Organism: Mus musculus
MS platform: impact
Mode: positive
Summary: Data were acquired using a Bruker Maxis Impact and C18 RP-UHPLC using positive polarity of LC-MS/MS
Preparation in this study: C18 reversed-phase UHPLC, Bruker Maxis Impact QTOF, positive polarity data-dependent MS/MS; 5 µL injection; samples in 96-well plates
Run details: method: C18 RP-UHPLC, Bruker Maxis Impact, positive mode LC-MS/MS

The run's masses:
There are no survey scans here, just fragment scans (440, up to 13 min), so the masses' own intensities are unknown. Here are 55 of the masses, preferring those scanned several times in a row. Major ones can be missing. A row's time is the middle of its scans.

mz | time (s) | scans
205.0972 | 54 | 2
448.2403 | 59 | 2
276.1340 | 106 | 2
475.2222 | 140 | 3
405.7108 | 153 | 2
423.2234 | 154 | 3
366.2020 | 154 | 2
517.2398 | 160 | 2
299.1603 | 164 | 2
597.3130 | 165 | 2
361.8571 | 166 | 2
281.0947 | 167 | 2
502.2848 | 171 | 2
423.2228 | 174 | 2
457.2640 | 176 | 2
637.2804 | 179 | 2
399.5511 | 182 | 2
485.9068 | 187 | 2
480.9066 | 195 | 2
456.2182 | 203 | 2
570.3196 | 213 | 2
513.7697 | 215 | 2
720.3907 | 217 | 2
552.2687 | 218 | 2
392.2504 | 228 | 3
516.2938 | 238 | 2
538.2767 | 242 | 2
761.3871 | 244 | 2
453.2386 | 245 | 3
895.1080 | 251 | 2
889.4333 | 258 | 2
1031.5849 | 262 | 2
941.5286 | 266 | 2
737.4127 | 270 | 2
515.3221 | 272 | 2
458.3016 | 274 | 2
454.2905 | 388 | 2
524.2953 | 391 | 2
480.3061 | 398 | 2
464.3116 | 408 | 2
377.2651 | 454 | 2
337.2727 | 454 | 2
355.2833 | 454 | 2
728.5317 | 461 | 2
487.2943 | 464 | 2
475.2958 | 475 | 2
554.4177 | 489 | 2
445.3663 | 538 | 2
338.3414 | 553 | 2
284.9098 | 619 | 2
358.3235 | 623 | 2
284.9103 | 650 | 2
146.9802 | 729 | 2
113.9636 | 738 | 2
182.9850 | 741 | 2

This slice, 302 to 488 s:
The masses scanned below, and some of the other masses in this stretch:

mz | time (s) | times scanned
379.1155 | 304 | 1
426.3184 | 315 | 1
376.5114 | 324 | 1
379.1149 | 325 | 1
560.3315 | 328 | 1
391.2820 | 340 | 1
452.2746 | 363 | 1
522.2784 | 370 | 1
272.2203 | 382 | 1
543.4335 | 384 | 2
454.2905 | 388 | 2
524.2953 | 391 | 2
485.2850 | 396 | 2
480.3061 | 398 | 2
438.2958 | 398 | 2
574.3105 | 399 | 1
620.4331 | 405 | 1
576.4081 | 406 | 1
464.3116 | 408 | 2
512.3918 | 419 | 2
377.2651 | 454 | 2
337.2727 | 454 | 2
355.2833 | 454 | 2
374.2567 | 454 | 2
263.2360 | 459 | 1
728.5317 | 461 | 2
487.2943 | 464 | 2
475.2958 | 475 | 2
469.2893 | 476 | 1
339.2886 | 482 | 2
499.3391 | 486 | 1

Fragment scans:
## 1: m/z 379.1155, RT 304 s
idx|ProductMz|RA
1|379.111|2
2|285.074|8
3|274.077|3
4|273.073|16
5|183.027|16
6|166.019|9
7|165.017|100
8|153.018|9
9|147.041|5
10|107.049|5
Likely formula C22H18O6 ([M+H]+, ion C22H19O6+). Estimated probability 0.97. Class: Diarylheptanoids.
Candidates for C22H18O6 [M+H]+, with the chance of each: 0.13 Phelligrin A, O=C1CC(c2ccc(O)cc2)Oc2cc(O)c(Cc3ccccc3O)c(O)c21; 0.04 O=C1CC(c2ccc(O)cc2)Oc2c(Cc3ccccc3O)c(O)cc(O)c21 (in silico); 0.83 other
Annotated peaks: m/z 107.049 C7H7O+; m/z 153.018 C7H5O4+; m/z 165.017 C8H5O4+; m/z 183.027 C8H7O5+; m/z 273.073 C15H13O5+; m/z 285.074 C16H13O5+ loss of C6H6O; m/z 379.111 precursor

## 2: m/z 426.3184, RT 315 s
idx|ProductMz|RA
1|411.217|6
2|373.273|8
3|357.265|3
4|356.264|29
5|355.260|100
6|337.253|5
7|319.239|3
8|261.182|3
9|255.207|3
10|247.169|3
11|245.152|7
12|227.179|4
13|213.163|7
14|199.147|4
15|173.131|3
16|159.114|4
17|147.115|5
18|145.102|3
Formula C24H40O5, ion [M+NH4]+. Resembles cholic acid (CC(CCC(=O)O)C1CCC2C3C(O)CC4CC(O)CCC4(C)C3CC(O)C12C) but not peak for peak; possibly an isomer. (Lipids and lipid-like molecules > Steroids and steroid derivatives).
Annotated peaks: m/z 145.102 C11H13+; m/z 147.115 C11H15+; m/z 173.131 C13H17+; m/z 199.147 C15H19+; m/z 213.163 C16H21+; m/z 227.179 C17H23+; m/z 337.253 C24H33O+; m/z 355.260 C24H35O2+; m/z 373.273 C24H37O3+ loss of 2 H2O + NH3

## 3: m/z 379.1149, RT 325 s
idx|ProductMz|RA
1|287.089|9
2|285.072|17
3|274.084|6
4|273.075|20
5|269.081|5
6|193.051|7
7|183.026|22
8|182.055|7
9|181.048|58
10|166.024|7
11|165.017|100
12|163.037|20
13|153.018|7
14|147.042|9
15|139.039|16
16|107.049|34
Likely formula C22H18O6 ([M+H]+, ion C22H19O6+). Estimated probability 0.97. Class: Diarylheptanoids.
Candidates for C22H18O6 [M+H]+, with the chance of each: 0.11 Phelligrin A, O=C1CC(c2ccc(O)cc2)Oc2cc(O)c(Cc3ccccc3O)c(O)c21; 0.89 other
Annotated peaks: m/z 107.049 C7H7O+; m/z 139.039 C7H7O3+; m/z 147.042 C9H7O2+; m/z 153.018 C7H5O4+; m/z 163.037 C9H7O3+; m/z 165.017 C8H5O4+; m/z 181.048 C9H9O4+; m/z 183.026 C8H7O5+; m/z 269.081 C16H13O4+; m/z 273.075 C15H13O5+; m/z 285.072 C16H13O5+ loss of C6H6O; m/z 287.089 C16H15O5+ loss of C6H4O

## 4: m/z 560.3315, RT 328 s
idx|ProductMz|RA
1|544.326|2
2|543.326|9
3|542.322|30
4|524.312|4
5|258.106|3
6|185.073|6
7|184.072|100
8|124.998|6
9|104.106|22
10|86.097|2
Likely formula C28H50NO8P ([M+H]+, ion C28H51NO8P+). Estimated probability 0.99. Class: Glycerophospholipids.
Annotated peaks: m/z 104.106 C5H14NO+; m/z 124.998 C2H6O4P+; m/z 184.072 C5H15NO4P+; m/z 542.322 C28H49NO7P+ loss of H2O

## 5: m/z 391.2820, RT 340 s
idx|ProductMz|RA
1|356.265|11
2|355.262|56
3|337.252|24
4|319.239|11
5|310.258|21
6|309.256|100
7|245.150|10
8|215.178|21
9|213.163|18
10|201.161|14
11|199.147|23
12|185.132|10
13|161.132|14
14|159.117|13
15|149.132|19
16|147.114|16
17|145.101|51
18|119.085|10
Putatively 12-Ketolithocholic acid (C24H38O4, [M+H]+): CC(CCC(=O)O)C1CCC2C3CCC4CC(O)CCC4(C)C3CC(=O)C12C. (Steroids and steroid derivatives).
Annotated peaks: m/z 119.085 C9H11+; m/z 145.101 C11H13+; m/z 147.114 C11H15+; m/z 149.132 C11H17+; m/z 159.117 C12H15+; m/z 161.132 C12H17+; m/z 185.132 C14H17+; m/z 199.147 C15H19+; m/z 201.161 C15H21+; m/z 213.163 C16H21+; m/z 215.178 C16H23+; m/z 245.150 C16H21O2+; m/z 309.256 C23H33+; m/z 319.239 C24H31+; m/z 337.252 C24H33O+ loss of 3 H2O; m/z 355.262 C24H35O2+ loss of 2 H2O

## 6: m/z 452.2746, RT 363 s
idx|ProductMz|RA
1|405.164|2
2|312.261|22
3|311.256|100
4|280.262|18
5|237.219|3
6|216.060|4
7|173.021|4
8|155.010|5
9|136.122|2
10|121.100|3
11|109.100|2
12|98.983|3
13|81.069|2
[M+H]+ of LPE 16:1, C21H42NO7P (rule-based lipid annotation).
Annotated peaks: m/z 155.010 C3H8O5P+; m/z 280.262 C18H34NO+; m/z 311.256 C19H35O3+

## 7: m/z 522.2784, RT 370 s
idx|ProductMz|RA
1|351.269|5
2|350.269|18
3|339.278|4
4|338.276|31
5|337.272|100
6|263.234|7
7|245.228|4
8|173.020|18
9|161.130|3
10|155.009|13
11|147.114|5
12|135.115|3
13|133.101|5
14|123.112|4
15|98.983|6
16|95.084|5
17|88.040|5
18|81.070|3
Probably LPS 18:2, C24H44NO9P, as [M+H]+. Estimated probability 0.72.
Annotated peaks: m/z 88.040 C3H6NO2+; m/z 95.084 C7H11+; m/z 98.983 H4O4P+; m/z 133.101 C10H13+; m/z 155.009 C3H8O5P+; m/z 173.020 C3H10O6P+; m/z 263.234 C18H31O+; m/z 337.272 C21H37O3+; m/z 350.269 C21H36NO3+; m/z 351.269 C18H39O6+

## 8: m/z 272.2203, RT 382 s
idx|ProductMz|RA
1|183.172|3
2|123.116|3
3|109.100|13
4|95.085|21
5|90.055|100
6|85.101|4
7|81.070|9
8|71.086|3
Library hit: C(CCCCCCC)CCCC(=O)NC(C)C(=O)O; C15H29NO3; [M+H]+. The isomer N-Dodecanoyl-N-methylglycine fits about as well.
Annotated peaks: m/z 81.070 C6H9+; m/z 85.101 C6H13+; m/z 90.055 C3H8NO2+; m/z 95.085 C7H11+; m/z 109.100 C8H13+; m/z 123.116 C9H15+; m/z 183.172 C12H23O+ loss of C3H7NO2

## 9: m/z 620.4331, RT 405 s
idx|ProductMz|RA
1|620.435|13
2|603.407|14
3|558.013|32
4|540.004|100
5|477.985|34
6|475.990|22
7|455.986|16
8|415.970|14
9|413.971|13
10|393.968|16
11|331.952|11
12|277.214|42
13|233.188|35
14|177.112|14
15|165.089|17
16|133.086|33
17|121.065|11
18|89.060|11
Likely formula C32H58O10 ([M+NH4]+, ion C32H62NO10+). Much of the strong signal is not assigned to this ion.

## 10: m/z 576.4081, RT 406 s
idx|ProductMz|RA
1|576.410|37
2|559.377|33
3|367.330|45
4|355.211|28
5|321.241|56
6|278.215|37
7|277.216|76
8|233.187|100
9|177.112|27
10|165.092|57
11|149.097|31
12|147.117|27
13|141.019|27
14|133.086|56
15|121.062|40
Best ion formula, uncertain: C30H58NO9+. This spectrum alone may not be enough to confirm it. Estimated probability 0.67.
Candidates for C30H54O9 [M+NH4]+, with the chance of each: 0.28 Anapoe-X-114, CC(C)(C)CC(C)(C)c1ccc(OCCOCCOCCOCCOCCOCCOCCOCCO)cc1; 0.19 CCCCCCCCc1ccc(OCCOCCOCCOCCOCCOCCOCCOCCO)cc1; 0.53 other
Annotated peaks: m/z 133.086 C6H13O3+; m/z 141.019 C6H5O4+; m/z 147.117 C11H15+; m/z 149.097 C10H13O+; m/z 177.112 C8H17O4+; m/z 233.187 C16H25O+; m/z 277.216 C18H29O2+; m/z 367.330 C27H43+; m/z 559.377 C30H55O9+ loss of NH3; m/z 576.410 precursor

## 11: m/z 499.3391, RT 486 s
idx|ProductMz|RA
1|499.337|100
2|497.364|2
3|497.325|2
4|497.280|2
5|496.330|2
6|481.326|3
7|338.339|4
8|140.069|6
Best ion formula, uncertain: C29H48NaO5+. This scan alone may not settle the call.

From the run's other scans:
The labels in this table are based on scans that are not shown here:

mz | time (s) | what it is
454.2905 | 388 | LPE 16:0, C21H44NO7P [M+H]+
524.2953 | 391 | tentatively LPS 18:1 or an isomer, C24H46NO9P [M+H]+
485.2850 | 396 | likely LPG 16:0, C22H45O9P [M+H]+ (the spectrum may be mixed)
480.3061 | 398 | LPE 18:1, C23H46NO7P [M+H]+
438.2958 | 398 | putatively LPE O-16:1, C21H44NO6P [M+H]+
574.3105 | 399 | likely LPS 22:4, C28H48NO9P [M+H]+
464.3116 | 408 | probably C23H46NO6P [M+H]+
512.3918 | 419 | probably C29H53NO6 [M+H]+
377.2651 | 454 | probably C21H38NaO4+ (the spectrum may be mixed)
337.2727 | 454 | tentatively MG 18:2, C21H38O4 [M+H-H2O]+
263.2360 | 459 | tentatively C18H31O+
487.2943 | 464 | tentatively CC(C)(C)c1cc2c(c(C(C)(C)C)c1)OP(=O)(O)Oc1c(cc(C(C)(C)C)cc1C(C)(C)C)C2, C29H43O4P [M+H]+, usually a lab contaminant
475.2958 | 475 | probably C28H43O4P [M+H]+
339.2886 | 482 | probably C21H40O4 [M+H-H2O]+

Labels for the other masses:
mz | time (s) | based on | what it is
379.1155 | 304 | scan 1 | probably C22H18O6 [M+H]+
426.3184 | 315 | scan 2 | tentatively cholic acid or an isomer, C24H40O5 [M+NH4]+
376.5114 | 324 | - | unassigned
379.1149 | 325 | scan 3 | probably C22H18O6 [M+H]+
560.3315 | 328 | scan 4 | probably C28H50NO8P [M+H]+
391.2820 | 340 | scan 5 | putatively 12-Ketolithocholic acid, C24H38O4 [M+H]+
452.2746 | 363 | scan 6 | LPE 16:1, C21H42NO7P [M+H]+
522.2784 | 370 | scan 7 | likely LPS 18:2, C24H44NO9P [M+H]+
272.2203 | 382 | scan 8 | putatively CCCCCCCCCCCC(=O)NC(C)C(=O)O or an isomer, C15H29NO3 [M+H]+
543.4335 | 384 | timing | probably [2M+H]+ of the molecule that gives 272.2203 (putatively CCCCCCCCCCCC(=O)NC(C)C(=O)O or an isomer)
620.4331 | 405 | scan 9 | probably C32H58O10 [M+NH4]+ (the spectrum may be mixed)
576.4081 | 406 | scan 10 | tentatively C30H58NO9+
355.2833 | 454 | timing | probably [M+H]+ of the molecule that gives 337.2727 (tentatively MG 18:2)
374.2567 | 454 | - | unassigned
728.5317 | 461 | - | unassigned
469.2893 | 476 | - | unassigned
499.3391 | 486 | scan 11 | tentatively C29H48NaO5+

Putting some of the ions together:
- At 382 s, 2 masses probably come from one molecule, putatively CCCCCCCCCCCC(=O)NC(C)C(=O)O or an isomer (C15H29NO3): 272.2203 [M+H]+ and 543.4335 [2M+H]+.
- At 454 s, 2 masses probably come from one molecule, tentatively MG 18:2 (C21H38O4): 337.2727 [M+H-H2O]+ and 355.2833 [M+H]+.